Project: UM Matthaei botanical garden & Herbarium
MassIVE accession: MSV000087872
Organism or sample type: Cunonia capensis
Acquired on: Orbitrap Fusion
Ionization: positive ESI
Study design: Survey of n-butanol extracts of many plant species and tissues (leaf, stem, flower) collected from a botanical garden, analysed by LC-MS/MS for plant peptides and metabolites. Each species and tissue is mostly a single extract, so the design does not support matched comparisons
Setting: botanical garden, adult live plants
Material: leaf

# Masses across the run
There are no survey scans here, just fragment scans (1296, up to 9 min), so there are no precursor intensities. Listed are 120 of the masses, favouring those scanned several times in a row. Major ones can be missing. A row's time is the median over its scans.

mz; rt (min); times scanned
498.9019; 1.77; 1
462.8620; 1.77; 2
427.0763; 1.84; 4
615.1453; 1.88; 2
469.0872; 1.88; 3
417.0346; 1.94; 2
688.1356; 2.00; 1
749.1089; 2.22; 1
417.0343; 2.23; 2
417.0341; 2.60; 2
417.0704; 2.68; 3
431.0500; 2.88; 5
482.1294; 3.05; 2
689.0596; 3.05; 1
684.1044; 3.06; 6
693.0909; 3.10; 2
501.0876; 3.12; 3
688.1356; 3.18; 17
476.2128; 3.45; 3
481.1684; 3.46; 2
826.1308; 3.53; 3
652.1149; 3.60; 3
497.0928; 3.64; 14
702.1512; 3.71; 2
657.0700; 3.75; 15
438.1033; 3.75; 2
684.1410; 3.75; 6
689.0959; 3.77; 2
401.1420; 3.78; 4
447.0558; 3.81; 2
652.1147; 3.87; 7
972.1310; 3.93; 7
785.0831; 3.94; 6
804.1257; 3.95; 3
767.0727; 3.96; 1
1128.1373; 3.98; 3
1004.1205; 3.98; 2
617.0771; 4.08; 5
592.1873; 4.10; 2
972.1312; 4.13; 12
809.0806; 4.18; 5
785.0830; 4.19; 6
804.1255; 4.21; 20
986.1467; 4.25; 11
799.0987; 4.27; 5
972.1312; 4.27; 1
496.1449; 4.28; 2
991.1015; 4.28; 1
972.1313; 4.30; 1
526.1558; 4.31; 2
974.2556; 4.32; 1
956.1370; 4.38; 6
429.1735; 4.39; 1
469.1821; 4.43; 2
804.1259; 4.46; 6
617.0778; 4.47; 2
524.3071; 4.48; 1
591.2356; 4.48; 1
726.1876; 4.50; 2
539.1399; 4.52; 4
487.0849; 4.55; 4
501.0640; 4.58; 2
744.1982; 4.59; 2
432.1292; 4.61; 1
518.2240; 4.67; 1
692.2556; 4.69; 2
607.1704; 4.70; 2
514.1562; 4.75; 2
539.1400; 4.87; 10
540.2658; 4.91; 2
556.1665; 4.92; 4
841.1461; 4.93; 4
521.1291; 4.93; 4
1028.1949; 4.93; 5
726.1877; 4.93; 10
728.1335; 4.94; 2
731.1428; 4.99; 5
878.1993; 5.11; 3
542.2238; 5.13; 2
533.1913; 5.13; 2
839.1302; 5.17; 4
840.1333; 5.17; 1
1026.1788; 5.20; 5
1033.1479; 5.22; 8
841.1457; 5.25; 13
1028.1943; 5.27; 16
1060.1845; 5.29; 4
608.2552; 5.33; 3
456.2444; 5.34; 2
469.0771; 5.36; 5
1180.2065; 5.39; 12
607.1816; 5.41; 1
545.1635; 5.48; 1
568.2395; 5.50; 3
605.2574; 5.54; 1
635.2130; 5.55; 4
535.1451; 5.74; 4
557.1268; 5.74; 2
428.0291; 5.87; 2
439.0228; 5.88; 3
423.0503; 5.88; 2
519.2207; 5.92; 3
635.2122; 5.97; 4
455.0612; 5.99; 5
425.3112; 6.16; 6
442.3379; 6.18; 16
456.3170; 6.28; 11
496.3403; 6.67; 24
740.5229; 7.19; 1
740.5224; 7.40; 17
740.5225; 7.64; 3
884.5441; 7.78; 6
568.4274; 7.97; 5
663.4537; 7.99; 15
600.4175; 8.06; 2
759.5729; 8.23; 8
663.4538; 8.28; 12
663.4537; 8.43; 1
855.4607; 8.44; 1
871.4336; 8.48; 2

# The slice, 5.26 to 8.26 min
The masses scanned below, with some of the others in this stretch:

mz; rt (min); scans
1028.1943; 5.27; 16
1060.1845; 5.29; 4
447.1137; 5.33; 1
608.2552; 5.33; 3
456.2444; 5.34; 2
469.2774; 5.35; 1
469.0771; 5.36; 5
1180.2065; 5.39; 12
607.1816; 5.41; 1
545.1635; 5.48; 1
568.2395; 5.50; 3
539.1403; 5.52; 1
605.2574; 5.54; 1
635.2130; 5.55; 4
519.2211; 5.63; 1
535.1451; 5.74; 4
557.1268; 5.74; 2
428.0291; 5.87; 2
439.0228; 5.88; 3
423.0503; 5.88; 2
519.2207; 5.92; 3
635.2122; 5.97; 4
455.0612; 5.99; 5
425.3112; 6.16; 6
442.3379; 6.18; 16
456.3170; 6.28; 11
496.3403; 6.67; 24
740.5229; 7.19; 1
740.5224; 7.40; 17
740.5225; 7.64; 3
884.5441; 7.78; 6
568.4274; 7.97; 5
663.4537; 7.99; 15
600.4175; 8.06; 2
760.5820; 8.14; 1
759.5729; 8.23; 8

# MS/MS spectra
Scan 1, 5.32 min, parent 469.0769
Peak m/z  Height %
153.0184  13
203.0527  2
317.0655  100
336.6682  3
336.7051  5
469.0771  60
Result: Ranked ion formulas (unconfirmed): C23H17O11+, score 0.58. Assuming C23H17O11+: fragments: 317.0655 C16H13O7+, 153.0184 C7H5O4+. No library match.

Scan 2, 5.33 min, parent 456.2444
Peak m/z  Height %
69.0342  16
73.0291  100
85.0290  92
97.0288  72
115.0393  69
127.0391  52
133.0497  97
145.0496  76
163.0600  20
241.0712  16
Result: C19H38NO11+; most likely C19H34O11 as [M+NH4]+. No structure assigned. Class: Fatty Acyls.
Assigned peaks:
69.0342 C4H5O+
73.0291 C3H5O2+
85.0290 C4H5O2+
97.0288 C5H5O2+
115.0393 C5H7O3+
133.0497 C5H9O4+
145.0496 C6H9O4+
163.0600 C6H11O5+
241.0712 C11H13O6+
Candidates for C19H34O11 [M+NH4]+, with the chance of each:
CCCCCCCC(=O)OC1OC(COC2OCC(O)C(O)C2O)C(O)C(O)C1O (in silico) (21%)
something else (79%)

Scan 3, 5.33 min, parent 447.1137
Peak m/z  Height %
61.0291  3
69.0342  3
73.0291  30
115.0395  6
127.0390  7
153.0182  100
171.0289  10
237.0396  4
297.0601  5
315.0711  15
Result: The ion is C18H23O13+.
Assigned peaks:
73.0291 C3H5O2+
115.0395 C5H7O3+
153.0182 C7H5O4+
171.0289 C7H7O5+
297.0601 C13H13O8+
315.0711 C13H15O9+

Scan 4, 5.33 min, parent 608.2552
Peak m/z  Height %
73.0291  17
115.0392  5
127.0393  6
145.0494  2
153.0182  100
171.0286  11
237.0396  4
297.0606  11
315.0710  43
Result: C26H42NO15+; most likely C26H38O15 as [M+NH4]+. No structure assigned.
Assigned peaks:
73.0291 C3H5O2+
115.0392 C5H7O3+
153.0182 C7H5O4+
171.0286 C7H7O5+
297.0606 C13H13O8+
315.0710 C13H15O9+

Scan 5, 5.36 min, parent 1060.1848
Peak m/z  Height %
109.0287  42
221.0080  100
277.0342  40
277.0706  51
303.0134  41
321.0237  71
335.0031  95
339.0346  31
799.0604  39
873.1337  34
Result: Best ion formula, uncertain: C45H42NO29+.
Assigned peaks:
109.0287 C6H5O2+
277.0342 C13H9O7+
277.0706 C14H13O6+
321.0237 C14H9O9+
339.0346 C14H11O10+
799.0604 C34H23O23+
873.1337 C38H33O24+

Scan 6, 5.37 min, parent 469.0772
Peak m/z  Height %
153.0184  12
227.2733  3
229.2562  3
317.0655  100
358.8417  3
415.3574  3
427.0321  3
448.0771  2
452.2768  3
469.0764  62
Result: Best ion formula, uncertain: C23H17O11+.
Assigned peaks:
153.0184 C7H5O4+
317.0655 C16H13O7+
469.0764 C23H17O11+ (precursor)

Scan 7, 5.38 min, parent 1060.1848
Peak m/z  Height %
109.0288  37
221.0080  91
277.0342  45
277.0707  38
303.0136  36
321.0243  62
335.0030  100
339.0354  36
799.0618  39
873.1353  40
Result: Best ion formula, uncertain: C45H42NO29+.
Assigned peaks:
109.0288 C6H5O2+
277.0342 C13H9O7+
277.0707 C14H13O6+
321.0243 C14H9O9+
339.0354 C14H11O10+
799.0618 C34H23O23+
873.1353 C38H33O24+

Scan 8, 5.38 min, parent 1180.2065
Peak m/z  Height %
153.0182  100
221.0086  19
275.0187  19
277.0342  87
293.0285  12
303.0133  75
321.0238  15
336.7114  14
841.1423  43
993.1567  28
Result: Formula: undetermined. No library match.

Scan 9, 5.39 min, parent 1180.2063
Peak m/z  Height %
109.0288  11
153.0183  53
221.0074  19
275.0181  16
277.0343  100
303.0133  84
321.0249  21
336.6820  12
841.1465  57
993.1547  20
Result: Low-mass fragments fit 109.0288 C6H5O2+. Formula: undetermined. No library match.

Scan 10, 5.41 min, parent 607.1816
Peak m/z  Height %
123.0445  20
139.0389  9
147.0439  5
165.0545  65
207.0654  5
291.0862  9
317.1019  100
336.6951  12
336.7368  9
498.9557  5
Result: C32H31O12+; most likely C32H30O12 as [M+H]+. No structure assigned.
Assigned peaks:
123.0445 C7H7O2+
139.0389 C7H7O3+
147.0439 C9H7O2+
165.0545 C9H9O3+
207.0654 C11H11O4+
291.0862 C15H15O6+
317.1019 C17H17O6+
Candidates for C32H30O12 [M+H]+, with the chance of each:
CC(c1c(O)cc(O)c2c1OC(c1ccc(O)c(O)c1)C(O)C2)c1c(O)cc(O)c2c1OC(c1ccc(O)c(O)c1)C(O)C2 (32%)
CC(c1c(O)cc2c(c1O)CC(O)C(c1ccc(O)c(O)c1)O2)c1c(O)cc(O)c2c1OC(c1ccc(O)c(O)c1)C(O)C2 (15%)
CCc1c(O)cc(O)c2c1OC(c1ccc(O)c(O)c1)C(O)C2c1c(O)cc(O)c2c1OC(c1ccc(O)c(O)c1)C(O)C2 (13%)
Cc1c(O)c(Cc2c(O)cc(O)c3c2OC(c2ccc(O)c(O)c2)C(O)C3)c(O)c2c1OC(c1ccc(O)c(O)c1)C(O)C2 (4%)
something else (36%)

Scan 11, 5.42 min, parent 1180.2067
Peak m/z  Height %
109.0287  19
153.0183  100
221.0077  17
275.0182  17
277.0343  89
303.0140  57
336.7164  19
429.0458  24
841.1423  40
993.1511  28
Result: Low-mass fragments fit 109.0287 C6H5O2+. Formula: undetermined. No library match.

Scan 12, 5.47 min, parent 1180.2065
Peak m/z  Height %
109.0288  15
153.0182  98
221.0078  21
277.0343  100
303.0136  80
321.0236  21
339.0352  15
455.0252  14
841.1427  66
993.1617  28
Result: Low-mass fragments fit 109.0288 C6H5O2+. Formula: undetermined. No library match.

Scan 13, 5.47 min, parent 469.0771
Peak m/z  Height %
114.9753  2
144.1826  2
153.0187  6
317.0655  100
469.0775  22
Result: Ranked ion formulas (unconfirmed): C23H17O11+, score 0.64. Assuming C23H17O11+: peaks explained: 317.0655 C16H13O7+, 153.0187 C7H5O4+. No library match.

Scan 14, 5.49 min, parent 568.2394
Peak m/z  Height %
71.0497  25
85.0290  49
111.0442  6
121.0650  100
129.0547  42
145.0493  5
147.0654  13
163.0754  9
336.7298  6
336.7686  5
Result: C27H38NO12+; most likely C27H34O12 as [M+NH4]+. No structure assigned. Class: Organooxygen compounds.
Assigned peaks:
71.0497 C4H7O+
85.0290 C4H5O2+
111.0442 C6H7O2+
121.0650 C8H9O+
129.0547 C6H9O3+
145.0493 C6H9O4+
147.0654 C6H11O4+
163.0754 C10H11O2+

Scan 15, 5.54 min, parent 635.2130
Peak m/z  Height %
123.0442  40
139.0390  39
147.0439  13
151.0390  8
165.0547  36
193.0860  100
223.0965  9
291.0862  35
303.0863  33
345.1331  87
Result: C34H35O12+; most likely C34H34O12 as [M+H]+. No structure assigned. Class: Flavonoids.
Assigned peaks:
123.0442 C7H7O2+
139.0390 C7H7O3+
147.0439 C9H7O2+
151.0390 C8H7O3+
165.0547 C9H9O3+
193.0860 C11H13O3+
223.0965 C12H15O4+
291.0862 C15H15O6+
303.0863 C16H15O6+
345.1331 C19H21O6+

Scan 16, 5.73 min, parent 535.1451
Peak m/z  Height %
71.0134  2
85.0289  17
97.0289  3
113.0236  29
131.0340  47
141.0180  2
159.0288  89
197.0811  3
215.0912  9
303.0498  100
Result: Tentatively Parthenosin, CCCCOC(=O)C1OC(Oc2c(-c3ccc(O)c(O)c3)oc3cc(O)cc(O)c3c2=O)C(O)C(O)C1O or a related isomer (C25H26O13, [M+H]+). Class: Flavonoids.
Assigned peaks:
85.0289 C4H5O2+
113.0236 C5H5O3+
131.0340 C5H7O4+
159.0288 C6H7O5+
215.0912 C10H15O5+
303.0498 C15H11O7+

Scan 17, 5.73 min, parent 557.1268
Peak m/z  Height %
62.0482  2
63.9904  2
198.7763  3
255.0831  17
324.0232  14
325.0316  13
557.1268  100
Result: Appears at about the same time as scan 16, and together they fit one molecule, C25H26O13, as [M+H]+ there and [M+Na]+ here. So this ion is probably C25H26NaO13+.
Assigned peaks:
255.0831 C10H16NaO6+
324.0232 C15H9NaO7+•
325.0316 C15H10NaO7+
557.1268 C25H26NaO13+ (precursor)
Candidates for C25H26O13 [M+Na]+, with the chance of each:
Parthenosin, CCCCOC(=O)C1OC(Oc2c(-c3ccc(O)c(O)c3)oc3cc(O)cc(O)c3c2=O)C(O)C(O)C1O (13%)
something else (87%)

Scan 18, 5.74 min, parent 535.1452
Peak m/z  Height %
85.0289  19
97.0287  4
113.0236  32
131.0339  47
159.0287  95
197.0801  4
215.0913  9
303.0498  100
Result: Tentatively Parthenosin, CCCCOC(=O)C1OC(Oc2c(-c3ccc(O)c(O)c3)oc3cc(O)cc(O)c3c2=O)C(O)C(O)C1O or a related isomer (C25H26O13, [M+H]+). Class: Flavonoids.
Assigned peaks:
85.0289 C4H5O2+
113.0236 C5H5O3+
131.0339 C5H7O4+
159.0287 C6H7O5+
215.0913 C10H15O5+
303.0498 C15H11O7+

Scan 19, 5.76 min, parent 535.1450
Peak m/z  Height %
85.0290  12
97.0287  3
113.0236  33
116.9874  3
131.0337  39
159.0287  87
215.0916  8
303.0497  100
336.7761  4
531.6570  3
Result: Tentatively Parthenosin, CCCCOC(=O)C1OC(Oc2c(-c3ccc(O)c(O)c3)oc3cc(O)cc(O)c3c2=O)C(O)C(O)C1O or a related isomer (C25H26O13, [M+H]+). Class: Flavonoids.
Assigned peaks:
85.0290 C4H5O2+
113.0236 C5H5O3+
131.0337 C5H7O4+
159.0287 C6H7O5+
215.0916 C10H15O5+
303.0497 C15H11O7+

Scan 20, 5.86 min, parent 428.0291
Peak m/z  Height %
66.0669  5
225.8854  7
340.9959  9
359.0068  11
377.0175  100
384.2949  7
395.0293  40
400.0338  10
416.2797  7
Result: Ranked ion formulas (unconfirmed): C24H15BrNO2+, score 0.13. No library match.

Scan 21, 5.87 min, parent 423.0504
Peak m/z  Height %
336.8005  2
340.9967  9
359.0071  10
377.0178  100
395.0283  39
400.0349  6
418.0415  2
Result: Formula: undetermined. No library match.

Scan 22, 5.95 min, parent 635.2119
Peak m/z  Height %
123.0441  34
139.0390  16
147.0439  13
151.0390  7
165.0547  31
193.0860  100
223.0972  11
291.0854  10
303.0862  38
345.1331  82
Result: C34H35O12+; most likely C34H34O12 as [M+H]+. No structure assigned. Class: Flavonoids.
Assigned peaks:
123.0441 C7H7O2+
139.0390 C7H7O3+
147.0439 C9H7O2+
151.0390 C8H7O3+
165.0547 C9H9O3+
193.0860 C11H13O3+
223.0972 C12H15O4+
291.0854 C15H15O6+
303.0862 C16H15O6+
345.1331 C19H21O6+

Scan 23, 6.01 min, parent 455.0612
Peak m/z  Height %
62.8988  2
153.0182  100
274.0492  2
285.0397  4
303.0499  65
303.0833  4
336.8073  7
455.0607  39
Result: C22H15O11+; most likely C22H14O11 as [M+H]+. No structure assigned.
Assigned peaks:
153.0182 C7H5O4+
303.0499 C15H11O7+
455.0607 C22H15O11+ (precursor)
Candidates for C22H14O11 [M+H]+, with the chance of each:
O=C(Oc1c(-c2ccc(O)c(O)c2)oc2cc(O)cc(O)c2c1=O)c1cc(O)c(O)c(O)c1 (10%)
O=C(Oc1cc(-c2oc3cc(O)cc(O)c3c(=O)c2O)ccc1O)c1cc(O)c(O)c(O)c1 (5%)
O=C(Oc1cc(O)c2c(=O)c(O)c(-c3ccc(O)c(O)c3)oc2c1)c1cc(O)c(O)c(O)c1 (4%)
O=C(Oc1c(-c2ccc(O)c(O)c2)oc2cc(O)cc(O)c2c1=O)c1c(O)cc(O)cc1O (3%)
something else (78%)

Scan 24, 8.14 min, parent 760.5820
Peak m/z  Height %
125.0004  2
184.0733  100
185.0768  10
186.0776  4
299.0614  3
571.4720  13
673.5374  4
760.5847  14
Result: PC 34:1, C42H82NO8P, [M+H]+; phosphatidylcholine by its class-specific fragments. Only the total of carbons and double bonds is known.
Assigned peaks:
184.0733 C5H15NO4P+
760.5847 C42H83NO8P+ (precursor)

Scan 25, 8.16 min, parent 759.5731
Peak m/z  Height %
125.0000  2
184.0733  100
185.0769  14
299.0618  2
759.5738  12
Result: [M+H]+ of PC 34:2, C42H80NO8P. What was isolated is the M+1 isotope of that ion.

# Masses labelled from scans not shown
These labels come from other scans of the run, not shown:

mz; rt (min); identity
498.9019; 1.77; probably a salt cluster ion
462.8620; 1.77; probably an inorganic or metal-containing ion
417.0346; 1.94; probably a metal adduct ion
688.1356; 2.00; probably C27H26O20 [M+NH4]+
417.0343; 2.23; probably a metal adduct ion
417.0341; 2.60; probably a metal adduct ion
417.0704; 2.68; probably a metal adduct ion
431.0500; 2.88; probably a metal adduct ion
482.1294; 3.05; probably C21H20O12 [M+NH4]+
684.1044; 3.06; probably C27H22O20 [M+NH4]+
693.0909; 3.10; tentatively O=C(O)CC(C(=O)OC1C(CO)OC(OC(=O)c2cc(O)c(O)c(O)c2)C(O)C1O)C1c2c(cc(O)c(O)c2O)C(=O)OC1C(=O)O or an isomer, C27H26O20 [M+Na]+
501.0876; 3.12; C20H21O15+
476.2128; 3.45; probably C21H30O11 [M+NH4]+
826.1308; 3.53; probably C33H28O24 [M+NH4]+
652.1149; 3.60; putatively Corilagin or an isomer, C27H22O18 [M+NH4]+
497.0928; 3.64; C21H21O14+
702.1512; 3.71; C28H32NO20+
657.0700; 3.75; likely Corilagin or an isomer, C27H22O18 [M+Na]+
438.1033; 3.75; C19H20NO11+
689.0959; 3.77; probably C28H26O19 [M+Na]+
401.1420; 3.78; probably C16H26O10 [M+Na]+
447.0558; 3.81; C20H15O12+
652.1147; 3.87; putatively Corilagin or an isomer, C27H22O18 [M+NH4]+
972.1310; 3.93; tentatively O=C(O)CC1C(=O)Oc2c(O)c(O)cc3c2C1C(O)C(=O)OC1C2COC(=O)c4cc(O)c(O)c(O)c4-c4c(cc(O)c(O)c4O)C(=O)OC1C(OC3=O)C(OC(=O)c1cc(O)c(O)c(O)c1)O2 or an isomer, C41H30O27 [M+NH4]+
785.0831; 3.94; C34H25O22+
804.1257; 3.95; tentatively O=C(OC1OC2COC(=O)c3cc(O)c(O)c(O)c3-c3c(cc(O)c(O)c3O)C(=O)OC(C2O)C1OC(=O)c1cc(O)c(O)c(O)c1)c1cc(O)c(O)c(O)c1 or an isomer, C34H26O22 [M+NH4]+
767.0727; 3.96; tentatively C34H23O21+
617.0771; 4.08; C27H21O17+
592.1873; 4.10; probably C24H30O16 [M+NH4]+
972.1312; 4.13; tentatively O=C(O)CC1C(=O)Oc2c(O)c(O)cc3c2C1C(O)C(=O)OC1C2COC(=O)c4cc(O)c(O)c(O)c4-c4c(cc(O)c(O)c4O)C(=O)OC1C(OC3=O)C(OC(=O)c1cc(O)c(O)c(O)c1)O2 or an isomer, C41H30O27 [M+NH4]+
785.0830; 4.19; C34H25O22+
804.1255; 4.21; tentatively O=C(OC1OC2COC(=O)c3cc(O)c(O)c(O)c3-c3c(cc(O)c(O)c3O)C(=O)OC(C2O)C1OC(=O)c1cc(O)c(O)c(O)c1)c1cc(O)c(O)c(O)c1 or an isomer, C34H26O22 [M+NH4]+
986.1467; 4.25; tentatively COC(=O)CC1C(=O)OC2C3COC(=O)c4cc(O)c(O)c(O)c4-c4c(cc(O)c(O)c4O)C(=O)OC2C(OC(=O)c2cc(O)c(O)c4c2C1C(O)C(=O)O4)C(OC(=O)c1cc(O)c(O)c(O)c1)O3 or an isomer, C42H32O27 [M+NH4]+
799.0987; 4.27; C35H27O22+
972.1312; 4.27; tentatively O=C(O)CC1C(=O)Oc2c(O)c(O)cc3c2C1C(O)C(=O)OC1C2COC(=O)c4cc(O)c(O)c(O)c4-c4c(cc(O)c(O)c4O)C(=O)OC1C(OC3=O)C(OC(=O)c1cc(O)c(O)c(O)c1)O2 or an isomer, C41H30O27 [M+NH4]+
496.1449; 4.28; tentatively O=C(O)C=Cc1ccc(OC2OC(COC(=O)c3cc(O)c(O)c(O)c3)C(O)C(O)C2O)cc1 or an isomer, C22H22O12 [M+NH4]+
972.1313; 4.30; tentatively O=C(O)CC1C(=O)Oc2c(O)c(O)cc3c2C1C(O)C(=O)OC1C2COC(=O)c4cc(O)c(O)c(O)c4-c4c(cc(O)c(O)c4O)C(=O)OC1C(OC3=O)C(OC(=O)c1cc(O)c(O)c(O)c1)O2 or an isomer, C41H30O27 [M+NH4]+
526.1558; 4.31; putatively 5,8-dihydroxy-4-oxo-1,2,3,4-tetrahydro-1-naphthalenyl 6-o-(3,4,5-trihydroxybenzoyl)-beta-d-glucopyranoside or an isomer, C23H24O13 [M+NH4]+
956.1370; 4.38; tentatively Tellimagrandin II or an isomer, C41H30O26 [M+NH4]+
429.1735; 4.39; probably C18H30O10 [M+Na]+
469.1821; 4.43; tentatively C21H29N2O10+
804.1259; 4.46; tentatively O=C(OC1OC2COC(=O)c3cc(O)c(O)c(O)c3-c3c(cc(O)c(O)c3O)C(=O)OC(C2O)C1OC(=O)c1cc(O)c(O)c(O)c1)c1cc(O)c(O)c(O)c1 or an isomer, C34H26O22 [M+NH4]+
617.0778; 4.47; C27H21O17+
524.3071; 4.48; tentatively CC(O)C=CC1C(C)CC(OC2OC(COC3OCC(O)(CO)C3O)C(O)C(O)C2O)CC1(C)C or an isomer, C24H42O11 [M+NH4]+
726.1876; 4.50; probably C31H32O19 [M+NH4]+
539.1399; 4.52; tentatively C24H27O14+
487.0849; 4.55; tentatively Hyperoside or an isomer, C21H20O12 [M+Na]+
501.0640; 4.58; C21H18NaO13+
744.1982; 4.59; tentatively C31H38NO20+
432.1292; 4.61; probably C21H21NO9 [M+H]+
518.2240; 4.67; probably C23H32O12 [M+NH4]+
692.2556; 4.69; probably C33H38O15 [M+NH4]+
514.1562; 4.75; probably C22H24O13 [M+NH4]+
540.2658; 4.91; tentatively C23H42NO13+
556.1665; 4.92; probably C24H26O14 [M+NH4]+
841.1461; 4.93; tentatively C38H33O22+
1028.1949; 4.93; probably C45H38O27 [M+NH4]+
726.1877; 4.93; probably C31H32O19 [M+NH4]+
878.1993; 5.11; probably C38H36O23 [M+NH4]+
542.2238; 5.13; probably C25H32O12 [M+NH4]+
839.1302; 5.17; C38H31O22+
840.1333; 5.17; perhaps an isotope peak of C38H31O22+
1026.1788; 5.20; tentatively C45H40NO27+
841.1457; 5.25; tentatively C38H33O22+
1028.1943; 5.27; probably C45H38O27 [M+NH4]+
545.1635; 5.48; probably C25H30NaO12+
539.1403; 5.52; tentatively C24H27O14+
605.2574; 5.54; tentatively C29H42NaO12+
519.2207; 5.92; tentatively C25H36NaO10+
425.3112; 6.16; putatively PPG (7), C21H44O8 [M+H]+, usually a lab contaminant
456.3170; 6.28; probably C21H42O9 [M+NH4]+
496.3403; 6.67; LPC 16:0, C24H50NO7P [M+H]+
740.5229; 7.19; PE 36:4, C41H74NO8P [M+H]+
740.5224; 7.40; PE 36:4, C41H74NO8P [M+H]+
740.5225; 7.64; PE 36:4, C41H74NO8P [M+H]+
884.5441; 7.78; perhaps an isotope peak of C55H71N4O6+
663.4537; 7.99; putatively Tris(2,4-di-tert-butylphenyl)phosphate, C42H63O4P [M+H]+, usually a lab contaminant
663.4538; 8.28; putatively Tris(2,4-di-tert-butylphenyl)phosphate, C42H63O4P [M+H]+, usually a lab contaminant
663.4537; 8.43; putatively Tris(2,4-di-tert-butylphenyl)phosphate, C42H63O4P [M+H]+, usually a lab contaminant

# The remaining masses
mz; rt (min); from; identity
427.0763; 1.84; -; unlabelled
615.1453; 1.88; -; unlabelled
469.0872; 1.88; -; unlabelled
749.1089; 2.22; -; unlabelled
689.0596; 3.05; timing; probably [M+Na]+ of the molecule that gives 684.1044 (C27H22O20)
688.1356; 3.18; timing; probably [M+NH4]+ of the molecule that gives 693.0909 (C27H26O20)
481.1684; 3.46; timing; probably [M+Na]+ of the molecule that gives 476.2128 (C21H30O11)
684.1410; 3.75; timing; probably [M+NH4]+ of the molecule that gives 689.0959 (C28H26O19)
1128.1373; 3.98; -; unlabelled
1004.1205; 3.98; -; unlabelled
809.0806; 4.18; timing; probably [M+Na]+ of the molecule that gives 804.1255 (C34H26O22)
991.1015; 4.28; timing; probably [M+Na]+ of the molecule that gives 986.1467 (C42H32O27)
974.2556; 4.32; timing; probably [2M+NH4]+ of the molecule that gives 496.1449 (C22H22O12)
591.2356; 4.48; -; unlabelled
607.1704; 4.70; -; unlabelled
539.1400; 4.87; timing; probably [M+H]+ of the molecule that gives 556.1665 (C24H26O14)
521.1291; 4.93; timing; probably [M+H-H2O]+ of the molecule that gives 556.1665 (C24H26O14)
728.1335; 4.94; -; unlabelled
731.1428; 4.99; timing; probably [M+Na]+ of the molecule that gives 726.1877 (C31H32O19)
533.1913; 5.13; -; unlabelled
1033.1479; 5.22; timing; probably [M+Na]+ of the molecule that gives 1028.1943 (C45H38O27)
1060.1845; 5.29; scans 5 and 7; tentatively C45H42NO29+
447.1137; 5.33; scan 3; C18H23O13+
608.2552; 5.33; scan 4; probably C26H38O15 [M+NH4]+
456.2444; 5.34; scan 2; probably C19H34O11 [M+NH4]+
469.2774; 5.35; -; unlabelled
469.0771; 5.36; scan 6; tentatively C23H17O11+
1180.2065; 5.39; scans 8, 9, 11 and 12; unlabelled
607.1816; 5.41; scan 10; probably C32H30O12 [M+H]+
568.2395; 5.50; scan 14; probably C27H34O12 [M+NH4]+
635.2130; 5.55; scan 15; probably C34H34O12 [M+H]+
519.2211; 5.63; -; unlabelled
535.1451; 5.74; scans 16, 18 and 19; tentatively Parthenosin or an isomer, C25H26O13 [M+H]+
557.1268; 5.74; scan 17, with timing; probably [M+Na]+ of the molecule that gives 535.1451 (tentatively Parthenosin or an isomer)
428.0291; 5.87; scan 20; unlabelled
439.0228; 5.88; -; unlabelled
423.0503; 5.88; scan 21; unlabelled
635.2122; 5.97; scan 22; probably C34H34O12 [M+H]+
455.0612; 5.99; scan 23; probably C22H14O11 [M+H]+
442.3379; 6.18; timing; probably [M+NH4]+ of the molecule that gives 425.3112 (putatively PPG (7)), usually a lab contaminant
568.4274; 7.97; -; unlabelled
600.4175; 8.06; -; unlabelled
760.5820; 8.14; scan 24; PC 34:1, C42H82NO8P [M+H]+
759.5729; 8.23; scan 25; perhaps an isotope peak of C42H81NO8P+
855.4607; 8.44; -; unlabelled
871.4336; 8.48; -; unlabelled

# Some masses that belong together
- At 3.06 min, 2 masses probably come from one molecule, C27H22O20: 684.1044 [M+NH4]+ and 689.0596 [M+Na]+.
- At 3.10 min, 2 masses probably come from one molecule, tentatively O=C(O)CC(C(=O)OC1C(CO)OC(OC(=O)c2cc(O)c(O)c(O)c2)C(O)C1O)C1c2c(cc(O)c(O)c2O)C(=O)OC1C(=O)O or an isomer (C27H26O20): 693.0909 [M+Na]+ and 688.1356 [M+NH4]+.
- At 3.45 min, 2 masses probably come from one molecule, C21H30O11: 476.2128 [M+NH4]+ and 481.1684 [M+Na]+.
- At 3.77 min, 2 masses probably come from one molecule, C28H26O19: 689.0959 [M+Na]+ and 684.1410 [M+NH4]+.
- At 4.21 min, 2 masses probably come from one molecule, tentatively O=C(OC1OC2COC(=O)c3cc(O)c(O)c(O)c3-c3c(cc(O)c(O)c3O)C(=O)OC(C2O)C1OC(=O)c1cc(O)c(O)c(O)c1)c1cc(O)c(O)c(O)c1 or an isomer (C34H26O22): 804.1255 [M+NH4]+ and 809.0806 [M+Na]+.
- At 4.25 min, 2 masses probably come from one molecule, tentatively COC(=O)CC1C(=O)OC2C3COC(=O)c4cc(O)c(O)c(O)c4-c4c(cc(O)c(O)c4O)C(=O)OC2C(OC(=O)c2cc(O)c(O)c4c2C1C(O)C(=O)O4)C(OC(=O)c1cc(O)c(O)c(O)c1)O3 or an isomer (C42H32O27): 986.1467 [M+NH4]+ and 991.1015 [M+Na]+.
- At 4.28 min, 2 masses probably come from one molecule, tentatively O=C(O)C=Cc1ccc(OC2OC(COC(=O)c3cc(O)c(O)c(O)c3)C(O)C(O)C2O)cc1 or an isomer (C22H22O12): 496.1449 [M+NH4]+ and 974.2556 [2M+NH4]+.
- At 4.92 min, 3 masses probably come from one molecule, C24H26O14: 556.1665 [M+NH4]+, 539.1400 [M+H]+ and 521.1291 [M+H-H2O]+.
- At 4.93 min, 2 masses probably come from one molecule, C31H32O19: 726.1877 [M+NH4]+ and 731.1428 [M+Na]+.
- At 5.27 min, 2 masses probably come from one molecule, C45H38O27: 1028.1943 [M+NH4]+ and 1033.1479 [M+Na]+.
- At 5.74 min, 2 masses probably come from one molecule, tentatively Parthenosin or an isomer (C25H26O13): 535.1451 [M+H]+ and 557.1268 [M+Na]+.
- At 6.16 min, 2 masses probably come from one molecule, putatively PPG (7) (C21H44O8), usually a lab contaminant: 425.3112 [M+H]+ and 442.3379 [M+NH4]+.